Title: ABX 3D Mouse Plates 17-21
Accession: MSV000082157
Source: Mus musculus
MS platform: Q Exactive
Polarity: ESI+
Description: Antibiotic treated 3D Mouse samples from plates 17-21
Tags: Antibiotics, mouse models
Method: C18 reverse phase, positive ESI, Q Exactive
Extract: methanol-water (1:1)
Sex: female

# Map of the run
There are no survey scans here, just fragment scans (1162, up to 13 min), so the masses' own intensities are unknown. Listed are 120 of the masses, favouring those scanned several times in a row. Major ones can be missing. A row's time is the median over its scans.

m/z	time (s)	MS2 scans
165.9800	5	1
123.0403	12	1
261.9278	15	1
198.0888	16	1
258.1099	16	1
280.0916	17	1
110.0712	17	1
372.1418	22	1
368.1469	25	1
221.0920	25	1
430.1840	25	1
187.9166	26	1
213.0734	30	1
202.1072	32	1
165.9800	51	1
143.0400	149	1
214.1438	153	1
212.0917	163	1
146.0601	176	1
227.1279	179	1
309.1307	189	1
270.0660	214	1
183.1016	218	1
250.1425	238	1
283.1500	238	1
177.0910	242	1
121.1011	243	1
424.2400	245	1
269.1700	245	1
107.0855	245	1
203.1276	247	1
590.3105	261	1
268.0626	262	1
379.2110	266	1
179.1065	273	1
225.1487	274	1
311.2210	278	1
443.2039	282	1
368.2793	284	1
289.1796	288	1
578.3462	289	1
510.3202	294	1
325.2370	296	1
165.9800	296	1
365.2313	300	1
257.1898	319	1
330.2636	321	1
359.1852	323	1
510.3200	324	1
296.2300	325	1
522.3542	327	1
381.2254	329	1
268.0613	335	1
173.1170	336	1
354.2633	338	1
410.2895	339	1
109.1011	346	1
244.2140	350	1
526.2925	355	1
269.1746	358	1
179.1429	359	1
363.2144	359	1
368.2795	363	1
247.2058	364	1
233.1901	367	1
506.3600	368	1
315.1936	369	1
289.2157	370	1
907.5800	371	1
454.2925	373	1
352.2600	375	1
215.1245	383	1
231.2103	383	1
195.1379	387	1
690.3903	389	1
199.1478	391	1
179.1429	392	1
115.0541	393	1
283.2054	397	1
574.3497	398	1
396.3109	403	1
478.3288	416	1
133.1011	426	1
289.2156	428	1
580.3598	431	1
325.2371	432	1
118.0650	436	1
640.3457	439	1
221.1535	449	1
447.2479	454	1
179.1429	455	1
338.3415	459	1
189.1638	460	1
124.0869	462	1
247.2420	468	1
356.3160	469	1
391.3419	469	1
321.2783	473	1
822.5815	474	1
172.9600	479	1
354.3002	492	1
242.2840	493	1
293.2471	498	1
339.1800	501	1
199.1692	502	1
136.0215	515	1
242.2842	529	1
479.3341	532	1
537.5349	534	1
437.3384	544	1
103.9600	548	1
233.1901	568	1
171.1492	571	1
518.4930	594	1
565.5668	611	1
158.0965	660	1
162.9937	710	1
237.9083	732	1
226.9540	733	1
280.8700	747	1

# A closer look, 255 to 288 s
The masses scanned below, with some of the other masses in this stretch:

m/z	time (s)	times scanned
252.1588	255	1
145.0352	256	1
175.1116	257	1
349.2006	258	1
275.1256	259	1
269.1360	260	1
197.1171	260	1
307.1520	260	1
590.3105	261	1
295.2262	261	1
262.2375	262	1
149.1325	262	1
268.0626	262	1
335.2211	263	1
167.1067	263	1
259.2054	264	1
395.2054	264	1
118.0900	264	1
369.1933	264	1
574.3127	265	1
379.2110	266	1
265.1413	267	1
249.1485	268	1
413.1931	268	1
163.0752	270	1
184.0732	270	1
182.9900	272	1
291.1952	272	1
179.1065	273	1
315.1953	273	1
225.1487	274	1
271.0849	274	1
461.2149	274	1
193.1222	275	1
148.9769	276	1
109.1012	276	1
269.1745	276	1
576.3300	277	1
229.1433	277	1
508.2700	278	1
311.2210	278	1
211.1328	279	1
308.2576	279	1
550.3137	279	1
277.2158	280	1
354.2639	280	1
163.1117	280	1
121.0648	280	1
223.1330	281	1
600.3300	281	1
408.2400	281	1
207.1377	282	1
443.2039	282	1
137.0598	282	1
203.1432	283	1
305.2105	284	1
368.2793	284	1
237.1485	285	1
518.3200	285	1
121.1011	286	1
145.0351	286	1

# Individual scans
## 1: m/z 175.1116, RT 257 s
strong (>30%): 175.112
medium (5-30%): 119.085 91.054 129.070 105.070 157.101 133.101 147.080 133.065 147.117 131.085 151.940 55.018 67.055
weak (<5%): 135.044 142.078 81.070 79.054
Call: Composition C12H15O+; not identified further. Confidence 1.00.
Annotated peaks: 55.018 = C3H3O+ | 67.055 = C5H7+ | 79.054 = C6H7+ (loss of C6H8O) | 81.070 = C6H9+ (loss of C6H6O) | 91.054 = C7H7+ (loss of C5H8O) | 105.070 = C8H9+ (loss of C4H6O) | 119.085 = C9H11+ (loss of C3H4O) | 129.070 = C10H9+ (loss of C2H6O) | 131.085 = C10H11+ (loss of C2H4O) | 133.065 = C9H9O+ (loss of C3H6) | 133.101 = C10H13+ (loss of C2H2O) | 142.078 = C11H10+• | 147.080 = C10H11O+ (loss of C2H4) | 147.117 = C11H15+ (loss of CO) | 157.101 = C12H13+ (loss of H2O) | 175.112 = C12H15O+ precursor

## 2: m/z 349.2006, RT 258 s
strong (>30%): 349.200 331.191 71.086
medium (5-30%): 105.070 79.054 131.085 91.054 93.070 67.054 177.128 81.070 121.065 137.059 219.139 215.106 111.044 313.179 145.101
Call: Composition C20H29O5+; not identified further. Confidence 1.00.
Annotated peaks: 67.054 = C5H7+ | 71.086 = C5H11+ | 79.054 = C6H7+ | 81.070 = C6H9+ | 91.054 = C7H7+ | 93.070 = C7H9+ | 105.070 = C8H9+ | 111.044 = C6H7O2+ | 121.065 = C8H9O+ | 131.085 = C10H11+ | 137.059 = C8H9O2+ | 145.101 = C11H13+ | 215.106 = C14H15O2+ | 219.139 = C14H19O2+ | 313.179 = C20H25O3+ (loss of 2 H2O) | 331.191 = C20H27O4+ (loss of H2O) | 349.200 = C20H29O5+ precursor

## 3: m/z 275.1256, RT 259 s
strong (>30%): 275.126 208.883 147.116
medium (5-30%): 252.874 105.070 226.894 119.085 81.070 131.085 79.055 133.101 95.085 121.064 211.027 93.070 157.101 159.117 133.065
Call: Best ion formula, uncertain: C14H20NaO4+. This ion alone may not settle the call. Confidence 0.83.
Annotated peaks: 79.055 = C6H7+ | 81.070 = C6H9+ | 93.070 = C7H9+ | 95.085 = C7H11+ | 105.070 = C8H9+ | 119.085 = C9H11+ | 121.064 = C8H9O+ | 131.085 = C10H11+ | 133.065 = C9H9O+ | 133.101 = C10H13+ | 147.116 = C11H15+ | 157.101 = C12H13+ | 159.117 = C12H15+ | 275.126 = C14H20NaO4+ precursor

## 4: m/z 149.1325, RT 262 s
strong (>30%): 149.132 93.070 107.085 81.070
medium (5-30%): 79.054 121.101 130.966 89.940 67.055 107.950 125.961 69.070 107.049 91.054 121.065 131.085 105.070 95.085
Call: Composition C11H17+; not identified further. Confidence 1.00.
Annotated peaks: 67.055 = C5H7+ (loss of C6H10) | 69.070 = C5H9+ (loss of C6H8) | 79.054 = C6H7+ (loss of C5H10) | 81.070 = C6H9+ (loss of C5H8) | 91.054 = C7H7+ (loss of C4H10) | 93.070 = C7H9+ (loss of C4H8) | 95.085 = C7H11+ (loss of C4H6) | 105.070 = C8H9+ (loss of C3H8) | 107.085 = C8H11+ (loss of C3H6) | 121.101 = C9H13+ (loss of C2H4) | 149.132 = C11H17+ precursor

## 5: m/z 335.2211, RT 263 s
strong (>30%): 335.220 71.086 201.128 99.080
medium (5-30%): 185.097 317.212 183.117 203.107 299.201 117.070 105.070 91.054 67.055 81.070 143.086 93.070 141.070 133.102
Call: Composition C20H31O4+; not identified further. Confidence 1.00.
Annotated peaks: 67.055 = C5H7+ | 71.086 = C5H11+ | 81.070 = C6H9+ | 91.054 = C7H7+ | 93.070 = C7H9+ | 99.080 = C6H11O+ | 105.070 = C8H9+ | 117.070 = C9H9+ | 133.102 = C10H13+ | 141.070 = C11H9+ | 143.086 = C11H11+ | 183.117 = C14H15+ | 201.128 = C14H17O+ | 203.107 = C13H15O2+ | 299.201 = C20H27O2+ (loss of 2 H2O) | 317.212 = C20H29O3+ (loss of H2O) | 335.220 = C20H31O4+ precursor

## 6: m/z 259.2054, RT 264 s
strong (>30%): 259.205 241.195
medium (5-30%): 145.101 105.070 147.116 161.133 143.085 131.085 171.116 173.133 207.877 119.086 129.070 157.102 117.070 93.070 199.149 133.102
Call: Composition C18H27O+; not identified further. Confidence 1.00. Class: Fatty Acyls.
Annotated peaks: 93.070 = C7H9+ | 105.070 = C8H9+ | 117.070 = C9H9+ | 119.086 = C9H11+ | 129.070 = C10H9+ | 131.085 = C10H11+ | 133.102 = C10H13+ | 143.085 = C11H11+ | 145.101 = C11H13+ | 147.116 = C11H15+ | 157.102 = C12H13+ | 161.133 = C12H17+ (loss of C6H10O) | 171.116 = C13H15+ (loss of C5H12O) | 173.133 = C13H17+ (loss of C5H10O) | 199.149 = C15H19+ (loss of C3H8O) | 241.195 = C18H25+ (loss of H2O) | 259.205 = C18H27O+ precursor

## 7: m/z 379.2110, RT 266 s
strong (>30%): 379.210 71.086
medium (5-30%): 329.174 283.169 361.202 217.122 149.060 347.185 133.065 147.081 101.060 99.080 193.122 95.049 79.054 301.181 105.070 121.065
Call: Composition C21H31O6+; not identified further. Confidence 0.99.
Annotated peaks: 71.086 = C5H11+ | 79.054 = C6H7+ | 95.049 = C6H7O+ | 99.080 = C6H11O+ | 101.060 = C5H9O2+ | 105.070 = C8H9+ | 121.065 = C8H9O+ | 133.065 = C9H9O+ | 147.081 = C10H11O+ | 149.060 = C9H9O2+ | 193.122 = C12H17O2+ | 217.122 = C14H17O2+ | 283.169 = C19H23O2+ | 301.181 = C19H25O3+ (loss of C2H6O3) | 329.174 = C20H25O4+ | 347.185 = C20H27O5+ (loss of CH4O) | 361.202 = C21H29O5+ (loss of H2O) | 379.210 = C21H31O6+ precursor

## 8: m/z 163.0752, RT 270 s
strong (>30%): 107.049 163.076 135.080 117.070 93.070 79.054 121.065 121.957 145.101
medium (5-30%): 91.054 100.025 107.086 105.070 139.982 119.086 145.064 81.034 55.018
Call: Composition C10H11O2+; not identified further. Confidence 1.00.
Annotated peaks: 55.018 = C3H3O+ | 79.054 = C6H7+ (loss of C4H4O2) | 81.034 = C5H5O+ (loss of C5H6O) | 91.054 = C7H7+ (loss of C3H4O2) | 93.070 = C7H9+ (loss of C3H2O2) | 105.070 = C8H9+ (loss of C2H2O2) | 107.049 = C7H7O+ (loss of C3H4O) | 107.086 = C8H11+ (loss of C2O2) | 117.070 = C9H9+ (loss of CH2O2) | 119.086 = C9H11+ (loss of CO2) | 121.065 = C8H9O+ (loss of C2H2O) | 135.080 = C9H11O+ (loss of CO) | 145.064 = C10H9O+ (loss of H2O) | 163.076 = C10H11O2+ precursor

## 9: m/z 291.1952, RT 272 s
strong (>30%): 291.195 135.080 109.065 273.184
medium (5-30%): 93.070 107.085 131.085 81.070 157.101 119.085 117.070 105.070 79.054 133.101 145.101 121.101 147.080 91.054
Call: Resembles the [M+H-H2O]+ spectrum of FA 18:3;O2 (m/z 293.2111); the precursor differs by -H2. Ion formula C18H27O3+. The scaffold is a hypothesis.
Annotated peaks: 79.054 = C6H7+ | 81.070 = C6H9+ | 91.054 = C7H7+ | 93.070 = C7H9+ | 105.070 = C8H9+ | 107.085 = C8H11+ | 109.065 = C7H9O+ | 117.070 = C9H9+ | 119.085 = C9H11+ | 121.101 = C9H13+ | 131.085 = C10H11+ | 133.101 = C10H13+ | 135.080 = C9H11O+ | 145.101 = C11H13+ | 147.080 = C10H11O+ | 157.101 = C12H13+ | 273.184 = C18H25O2+ (loss of H2O) | 291.195 = C18H27O3+ precursor

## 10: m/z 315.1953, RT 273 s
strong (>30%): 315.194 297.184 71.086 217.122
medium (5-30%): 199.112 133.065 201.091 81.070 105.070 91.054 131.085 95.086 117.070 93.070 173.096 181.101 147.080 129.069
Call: Composition C20H27O3+; not identified further. Confidence 1.00.
Annotated peaks: 71.086 = C5H11+ | 81.070 = C6H9+ | 91.054 = C7H7+ | 93.070 = C7H9+ | 95.086 = C7H11+ | 105.070 = C8H9+ | 117.070 = C9H9+ | 129.069 = C10H9+ | 131.085 = C10H11+ | 133.065 = C9H9O+ | 147.080 = C10H11O+ | 173.096 = C12H13O+ | 181.101 = C14H13+ | 199.112 = C14H15O+ | 201.091 = C13H13O2+ | 217.122 = C14H17O2+ (loss of C6H10O) | 297.184 = C20H25O2+ (loss of H2O) | 315.194 = C20H27O3+ precursor

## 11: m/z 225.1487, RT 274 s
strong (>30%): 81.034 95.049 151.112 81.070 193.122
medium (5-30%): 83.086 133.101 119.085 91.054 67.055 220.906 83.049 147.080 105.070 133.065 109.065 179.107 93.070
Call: C13H21O3+; most likely C13H20O3 as [M+H]+. No structure assigned. Confidence 0.94.
Annotated peaks: 67.055 = C5H7+ | 81.034 = C5H5O+ | 81.070 = C6H9+ | 83.049 = C5H7O+ | 83.086 = C6H11+ | 91.054 = C7H7+ | 93.070 = C7H9+ | 95.049 = C6H7O+ | 105.070 = C8H9+ | 109.065 = C7H9O+ | 119.085 = C9H11+ | 133.101 = C10H13+ (loss of C3H8O3) | 147.080 = C10H11O+ | 151.112 = C10H15O+ (loss of C3H6O2) | 179.107 = C11H15O2+ (loss of C2H6O) | 193.122 = C12H17O2+ (loss of CH4O)
Candidates for C13H20O3 [M+H]+, with the chance of each: 27% methyl 8-(furan-2-yl)octanoate, COC(=O)CCCCCCCc1ccco1 | 4% 1-(furan-2-yl)-6-methoxy-6-methylheptan-3-one, COC(C)(C)CCC(=O)CCc1ccco1 | 69% not listed

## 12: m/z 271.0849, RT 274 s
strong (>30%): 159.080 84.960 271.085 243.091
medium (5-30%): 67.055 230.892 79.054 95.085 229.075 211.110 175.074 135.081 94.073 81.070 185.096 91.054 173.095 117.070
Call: Losses from the precursor: CO to 243.091. By mass alone: 135.081 C9H11O+, 117.070 C9H9+, 95.085 C7H11+, 91.054 C7H7+, 81.070 C6H9+, 79.054 C6H7+, 67.055 C5H7+. No confident formula. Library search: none.

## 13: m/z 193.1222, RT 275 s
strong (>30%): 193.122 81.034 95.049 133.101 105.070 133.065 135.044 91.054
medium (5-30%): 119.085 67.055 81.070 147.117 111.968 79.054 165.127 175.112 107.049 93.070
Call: Composition C12H17O2+; not identified further. May be an in-source fragment. Confidence 0.98.
Annotated peaks: 67.055 = C5H7+ | 79.054 = C6H7+ | 81.034 = C5H5O+ | 81.070 = C6H9+ | 91.054 = C7H7+ | 93.070 = C7H9+ | 95.049 = C6H7O+ (loss of C6H10O) | 105.070 = C8H9+ (loss of C4H8O2) | 107.049 = C7H7O+ (loss of C5H10O) | 119.085 = C9H11+ (loss of C3H6O2) | 133.065 = C9H9O+ (loss of C3H8O) | 133.101 = C10H13+ (loss of C2H4O2) | 135.044 = C8H7O2+ (loss of C4H10) | 147.117 = C11H15+ (loss of CH2O2) | 165.127 = C11H17O+ (loss of CO) | 175.112 = C12H15O+ (loss of H2O) | 193.122 = C12H17O2+ precursor

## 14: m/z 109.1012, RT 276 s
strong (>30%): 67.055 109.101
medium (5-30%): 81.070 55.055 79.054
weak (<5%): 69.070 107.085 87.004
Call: Composition C8H13+; not identified further. Confidence 1.00.
Annotated peaks: 55.055 = C4H7+ (loss of C4H6) | 67.055 = C5H7+ (loss of C3H6) | 79.054 = C6H7+ (loss of C2H6) | 81.070 = C6H9+ (loss of C2H4) | 109.101 = C8H13+ precursor

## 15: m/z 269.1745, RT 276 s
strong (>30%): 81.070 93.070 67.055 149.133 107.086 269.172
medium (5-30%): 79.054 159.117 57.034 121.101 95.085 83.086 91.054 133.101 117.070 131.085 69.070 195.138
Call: Composition C15H25O4+; not identified further. Confidence 1.00.
Annotated peaks: 57.034 = C3H5O+ | 67.055 = C5H7+ | 69.070 = C5H9+ | 79.054 = C6H7+ | 81.070 = C6H9+ | 83.086 = C6H11+ | 91.054 = C7H7+ | 93.070 = C7H9+ | 95.085 = C7H11+ | 107.086 = C8H11+ | 117.070 = C9H9+ | 121.101 = C9H13+ | 131.085 = C10H11+ | 133.101 = C10H13+ | 149.133 = C11H17+ | 159.117 = C12H15+ | 195.138 = C12H19O2+ (loss of C3H6O2) | 269.172 = C15H25O4+ precursor

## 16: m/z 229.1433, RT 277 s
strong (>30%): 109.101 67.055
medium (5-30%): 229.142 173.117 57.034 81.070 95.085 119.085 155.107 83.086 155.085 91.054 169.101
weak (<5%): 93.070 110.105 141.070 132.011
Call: C12H21O4+; most likely C12H20O4 as [M+H]+. No structure assigned. Confidence 0.94.
Annotated peaks: 57.034 = C3H5O+ | 67.055 = C5H7+ | 81.070 = C6H9+ | 83.086 = C6H11+ | 91.054 = C7H7+ | 95.085 = C7H11+ | 109.101 = C8H13+ | 119.085 = C9H11+ | 155.107 = C9H15O2+ (loss of C3H6O2) | 173.117 = C9H17O3+ (loss of C3H4O) | 229.142 = C12H21O4+ precursor

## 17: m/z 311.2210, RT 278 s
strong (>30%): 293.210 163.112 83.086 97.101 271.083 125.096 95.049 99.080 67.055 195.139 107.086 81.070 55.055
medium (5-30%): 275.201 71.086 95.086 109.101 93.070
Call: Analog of FA 18:2;O; mass difference +13.9793, +O -H2. Likely C18H30O4, observed as [M+H]+. The formula is firmer than the structure.
Annotated peaks: 55.055 = C4H7+ | 67.055 = C5H7+ | 71.086 = C5H11+ | 81.070 = C6H9+ | 83.086 = C6H11+ | 93.070 = C7H9+ | 95.049 = C6H7O+ | 95.086 = C7H11+ | 97.101 = C7H13+ | 99.080 = C6H11O+ | 107.086 = C8H11+ | 109.101 = C8H13+ | 125.096 = C8H13O+ | 163.112 = C11H15O+ | 275.201 = C18H27O2+ (loss of 2 H2O) | 293.210 = C18H29O3+ (loss of H2O)

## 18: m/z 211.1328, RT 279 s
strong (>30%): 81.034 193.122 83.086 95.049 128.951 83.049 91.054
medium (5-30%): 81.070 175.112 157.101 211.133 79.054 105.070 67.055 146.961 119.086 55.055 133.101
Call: Composition C12H19O3+; not identified further. Confidence 1.00.
Annotated peaks: 55.055 = C4H7+ | 67.055 = C5H7+ | 79.054 = C6H7+ | 81.034 = C5H5O+ | 81.070 = C6H9+ | 83.049 = C5H7O+ | 83.086 = C6H11+ | 91.054 = C7H7+ | 95.049 = C6H7O+ | 105.070 = C8H9+ | 119.086 = C9H11+ (loss of C3H8O3) | 133.101 = C10H13+ (loss of C2H6O3) | 157.101 = C12H13+ (loss of 3 H2O) | 175.112 = C12H15O+ (loss of 2 H2O) | 193.122 = C12H17O2+ (loss of H2O) | 211.133 = C12H19O3+ precursor

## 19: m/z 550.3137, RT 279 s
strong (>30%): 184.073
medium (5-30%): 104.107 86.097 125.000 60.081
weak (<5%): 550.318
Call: Composition C26H49NO9P+; not identified further. Confidence 0.93. Class: Glycerophospholipids.
Annotated peaks: 60.081 = C3H10N+ | 86.097 = C5H12N+ | 104.107 = C5H14NO+ | 125.000 = C2H6O4P+ | 184.073 = C5H15NO4P+ | 550.318 = C26H49NO9P+ precursor

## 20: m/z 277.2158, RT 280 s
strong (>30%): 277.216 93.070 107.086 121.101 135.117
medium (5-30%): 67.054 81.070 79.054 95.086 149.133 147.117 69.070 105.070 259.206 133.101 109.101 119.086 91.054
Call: Composition C18H29O2+; not identified further. Confidence 1.00.
Annotated peaks: 67.054 = C5H7+ | 69.070 = C5H9+ | 79.054 = C6H7+ | 81.070 = C6H9+ | 91.054 = C7H7+ | 93.070 = C7H9+ | 95.086 = C7H11+ | 105.070 = C8H9+ | 107.086 = C8H11+ | 109.101 = C8H13+ | 119.086 = C9H11+ | 121.101 = C9H13+ | 133.101 = C10H13+ | 135.117 = C10H15+ | 147.117 = C11H15+ | 149.133 = C11H17+ | 259.206 = C18H27O+ (loss of H2O) | 277.216 = C18H29O2+ precursor

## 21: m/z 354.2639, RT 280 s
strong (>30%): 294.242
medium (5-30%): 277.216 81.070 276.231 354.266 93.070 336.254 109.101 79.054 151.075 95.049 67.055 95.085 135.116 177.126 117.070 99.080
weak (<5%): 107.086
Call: Composition C20H36NO4+; not identified further. Confidence 1.00.
Annotated peaks: 67.055 = C5H7+ | 79.054 = C6H7+ | 81.070 = C6H9+ | 93.070 = C7H9+ | 95.049 = C6H7O+ | 95.085 = C7H11+ | 99.080 = C6H11O+ | 107.086 = C8H11+ | 109.101 = C8H13+ | 117.070 = C9H9+ | 135.116 = C10H15+ | 151.075 = C9H11O2+ | 177.126 = C12H17O+ | 276.231 = C18H30NO+ (loss of C2H6O3) | 277.216 = C18H29O2+ (loss of C2H7NO2) | 294.242 = C18H32NO2+ (loss of C2H4O2) | 336.254 = C20H34NO3+ (loss of H2O) | 354.266 = C20H36NO4+ precursor

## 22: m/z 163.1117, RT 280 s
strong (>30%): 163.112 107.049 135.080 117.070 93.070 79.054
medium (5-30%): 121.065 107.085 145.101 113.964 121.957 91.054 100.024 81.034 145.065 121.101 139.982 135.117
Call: Composition C11H15O+; not identified further. Confidence 0.99.
Annotated peaks: 79.054 = C6H7+ (loss of C5H8O) | 81.034 = C5H5O+ (loss of C6H10) | 91.054 = C7H7+ (loss of C4H8O) | 93.070 = C7H9+ (loss of C4H6O) | 107.049 = C7H7O+ (loss of C4H8) | 107.085 = C8H11+ (loss of C3H4O) | 117.070 = C9H9+ (loss of C2H6O) | 121.065 = C8H9O+ (loss of C3H6) | 121.101 = C9H13+ (loss of C2H2O) | 135.080 = C9H11O+ (loss of C2H4) | 135.117 = C10H15+ (loss of CO) | 145.101 = C11H13+ (loss of H2O) | 163.112 = C11H15O+ precursor

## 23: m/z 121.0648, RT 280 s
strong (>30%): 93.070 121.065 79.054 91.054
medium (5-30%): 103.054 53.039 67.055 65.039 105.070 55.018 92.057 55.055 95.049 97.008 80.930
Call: Composition C8H9O+; not identified further. Confidence 1.00. Class: Benzene and substituted derivatives.
Annotated peaks: 53.039 = C4H5+ (loss of C4H4O) | 55.018 = C3H3O+ (loss of C5H6) | 55.055 = C4H7+ (loss of C4H2O) | 65.039 = C5H5+ (loss of C3H4O) | 67.055 = C5H7+ (loss of C3H2O) | 79.054 = C6H7+ (loss of C2H2O) | 91.054 = C7H7+ (loss of CH2O) | 93.070 = C7H9+ (loss of CO) | 95.049 = C6H7O+ (loss of C2H2) | 103.054 = C8H7+ (loss of H2O) | 121.065 = C8H9O+ precursor

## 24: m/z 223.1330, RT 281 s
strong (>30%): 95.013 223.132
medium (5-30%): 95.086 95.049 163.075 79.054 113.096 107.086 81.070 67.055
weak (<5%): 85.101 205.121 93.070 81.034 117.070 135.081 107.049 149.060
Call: Composition C13H19O3+; not identified further. Confidence 0.98.
Annotated peaks: 67.055 = C5H7+ | 79.054 = C6H7+ | 81.034 = C5H5O+ | 81.070 = C6H9+ | 85.101 = C6H13+ | 93.070 = C7H9+ | 95.013 = C5H3O2+ | 95.049 = C6H7O+ | 95.086 = C7H11+ | 107.049 = C7H7O+ | 107.086 = C8H11+ | 113.096 = C7H13O+ | 117.070 = C9H9+ | 135.081 = C9H11O+ (loss of C4H8O2) | 149.060 = C9H9O2+ (loss of C4H10O) | 163.075 = C10H11O2+ (loss of C3H8O) | 205.121 = C13H17O2+ (loss of H2O) | 223.132 = C13H19O3+ precursor

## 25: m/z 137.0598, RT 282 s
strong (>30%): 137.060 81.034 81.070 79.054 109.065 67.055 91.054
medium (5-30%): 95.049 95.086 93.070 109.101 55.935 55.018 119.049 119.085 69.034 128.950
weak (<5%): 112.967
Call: Composition C8H9O2+; not identified further. Confidence 1.00.
Annotated peaks: 55.018 = C3H3O+ (loss of C5H6O) | 67.055 = C5H7+ (loss of C3H2O2) | 69.034 = C4H5O+ (loss of C4H4O) | 79.054 = C6H7+ (loss of C2H2O2) | 81.034 = C5H5O+ (loss of C3H4O) | 81.070 = C6H9+ (loss of C2O2) | 91.054 = C7H7+ (loss of CH2O2) | 93.070 = C7H9+ (loss of CO2) | 95.049 = C6H7O+ (loss of C2H2O) | 109.065 = C7H9O+ (loss of CO) | 119.049 = C8H7O+ (loss of H2O) | 137.060 = C8H9O2+ precursor

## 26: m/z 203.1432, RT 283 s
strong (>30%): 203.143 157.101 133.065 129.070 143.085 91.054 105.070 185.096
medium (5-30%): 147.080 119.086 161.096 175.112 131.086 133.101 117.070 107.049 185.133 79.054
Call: Composition C14H19O+; not identified further. Confidence 0.99.
Annotated peaks: 79.054 = C6H7+ | 91.054 = C7H7+ | 105.070 = C8H9+ (loss of C6H10O) | 107.049 = C7H7O+ (loss of C7H12) | 117.070 = C9H9+ (loss of C5H10O) | 119.086 = C9H11+ (loss of C5H8O) | 129.070 = C10H9+ (loss of C4H10O) | 131.086 = C10H11+ (loss of C4H8O) | 133.065 = C9H9O+ (loss of C5H10) | 133.101 = C10H13+ (loss of C4H6O) | 143.085 = C11H11+ (loss of C3H8O) | 147.080 = C10H11O+ (loss of C4H8) | 157.101 = C12H13+ (loss of C2H6O) | 161.096 = C11H13O+ (loss of C3H6) | 175.112 = C12H15O+ (loss of C2H4) | 185.133 = C14H17+ (loss of H2O) | 203.143 = C14H19O+ precursor

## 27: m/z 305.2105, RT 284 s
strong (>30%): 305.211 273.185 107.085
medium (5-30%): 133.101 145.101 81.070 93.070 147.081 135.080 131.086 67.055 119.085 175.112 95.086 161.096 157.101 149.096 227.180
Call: Composition C19H29O3+; not identified further. Confidence 0.99.
Annotated peaks: 67.055 = C5H7+ | 81.070 = C6H9+ | 93.070 = C7H9+ | 95.086 = C7H11+ | 107.085 = C8H11+ | 119.085 = C9H11+ | 131.086 = C10H11+ | 133.101 = C10H13+ | 135.080 = C9H11O+ | 145.101 = C11H13+ | 147.081 = C10H11O+ | 149.096 = C10H13O+ | 157.101 = C12H13+ | 161.096 = C11H13O+ | 175.112 = C12H15O+ | 227.180 = C17H23+ (loss of C2H6O3) | 273.185 = C18H25O2+ (loss of CH4O) | 305.211 = C19H29O3+ precursor
Candidates for C19H28O3 [M+H]+, with the chance of each: 10% CCC#CCC1C(=O)C=CC1CCCCCCCC(=O)OC | 4% methyl 12-hexa-1,3-dienoxydodeca-6,9,11-trienoate, CCC=CC=COC=CC=CCC=CCCCCC(=O)OC | 86% not listed

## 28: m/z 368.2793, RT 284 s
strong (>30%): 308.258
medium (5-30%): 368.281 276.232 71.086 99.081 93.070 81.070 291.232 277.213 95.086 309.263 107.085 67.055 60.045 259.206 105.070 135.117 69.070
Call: Composition C21H38NO4+; not identified further. Confidence 1.00.
Annotated peaks: 60.045 = C2H6NO+ | 67.055 = C5H7+ | 69.070 = C5H9+ | 71.086 = C5H11+ | 81.070 = C6H9+ | 93.070 = C7H9+ | 95.086 = C7H11+ | 99.081 = C6H11O+ | 105.070 = C8H9+ | 107.085 = C8H11+ | 135.117 = C10H15+ | 259.206 = C18H27O+ | 276.232 = C18H30NO+ (loss of C3H8O3) | 291.232 = C19H31O2+ (loss of C2H7NO2) | 308.258 = C19H34NO2+ (loss of C2H4O2) | 368.281 = C21H38NO4+ precursor

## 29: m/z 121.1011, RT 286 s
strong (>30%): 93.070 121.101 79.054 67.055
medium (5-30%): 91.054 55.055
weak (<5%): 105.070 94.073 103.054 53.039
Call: Composition C9H13+; not identified further. Confidence 1.00.
Annotated peaks: 55.055 = C4H7+ (loss of C5H6) | 67.055 = C5H7+ (loss of C4H6) | 79.054 = C6H7+ (loss of C3H6) | 91.054 = C7H7+ (loss of C2H6) | 93.070 = C7H9+ (loss of C2H4) | 105.070 = C8H9+ (loss of CH4) | 121.101 = C9H13+ precursor

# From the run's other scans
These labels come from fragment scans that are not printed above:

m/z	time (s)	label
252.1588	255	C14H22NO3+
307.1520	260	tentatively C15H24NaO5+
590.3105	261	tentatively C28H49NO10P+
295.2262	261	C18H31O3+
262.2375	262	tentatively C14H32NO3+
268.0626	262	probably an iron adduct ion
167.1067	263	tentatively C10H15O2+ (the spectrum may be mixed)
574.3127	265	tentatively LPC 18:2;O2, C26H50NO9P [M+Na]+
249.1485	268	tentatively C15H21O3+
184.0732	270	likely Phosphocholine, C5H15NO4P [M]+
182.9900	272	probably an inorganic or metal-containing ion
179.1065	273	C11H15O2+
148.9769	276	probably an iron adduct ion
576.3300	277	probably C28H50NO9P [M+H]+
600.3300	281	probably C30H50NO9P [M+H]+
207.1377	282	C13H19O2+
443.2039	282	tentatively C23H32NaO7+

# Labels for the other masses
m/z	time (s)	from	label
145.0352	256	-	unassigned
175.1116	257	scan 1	C12H15O+
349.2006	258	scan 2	C20H29O5+
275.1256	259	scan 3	tentatively C14H20NaO4+
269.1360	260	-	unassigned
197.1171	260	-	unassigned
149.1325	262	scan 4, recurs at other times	C11H17+ (perhaps background, or a peak's tail)
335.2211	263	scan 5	C20H31O4+
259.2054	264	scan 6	C18H27O+
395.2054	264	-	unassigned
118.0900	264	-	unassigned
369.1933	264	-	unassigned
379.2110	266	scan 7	C21H31O6+
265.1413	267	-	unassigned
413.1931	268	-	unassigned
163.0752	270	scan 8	C10H11O2+
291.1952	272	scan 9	C18H27O3+
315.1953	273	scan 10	C20H27O3+
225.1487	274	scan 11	probably C13H20O3 [M+H]+
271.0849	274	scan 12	unassigned
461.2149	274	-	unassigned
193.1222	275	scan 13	C12H17O2+
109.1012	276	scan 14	C8H13+
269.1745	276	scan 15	C15H25O4+
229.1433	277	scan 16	probably C12H20O4 [M+H]+
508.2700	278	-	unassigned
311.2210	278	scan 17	probably C18H30O4 [M+H]+
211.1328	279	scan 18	C12H19O3+
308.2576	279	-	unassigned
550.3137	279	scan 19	C26H49NO9P+
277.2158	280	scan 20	C18H29O2+
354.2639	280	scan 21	C20H36NO4+
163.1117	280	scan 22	C11H15O+
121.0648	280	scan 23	C8H9O+
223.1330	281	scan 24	C13H19O3+
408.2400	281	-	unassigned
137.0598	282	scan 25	C8H9O2+
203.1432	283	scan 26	C14H19O+
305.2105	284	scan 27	C19H29O3+
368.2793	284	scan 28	C21H38NO4+
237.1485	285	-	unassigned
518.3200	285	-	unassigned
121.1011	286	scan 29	C9H13+
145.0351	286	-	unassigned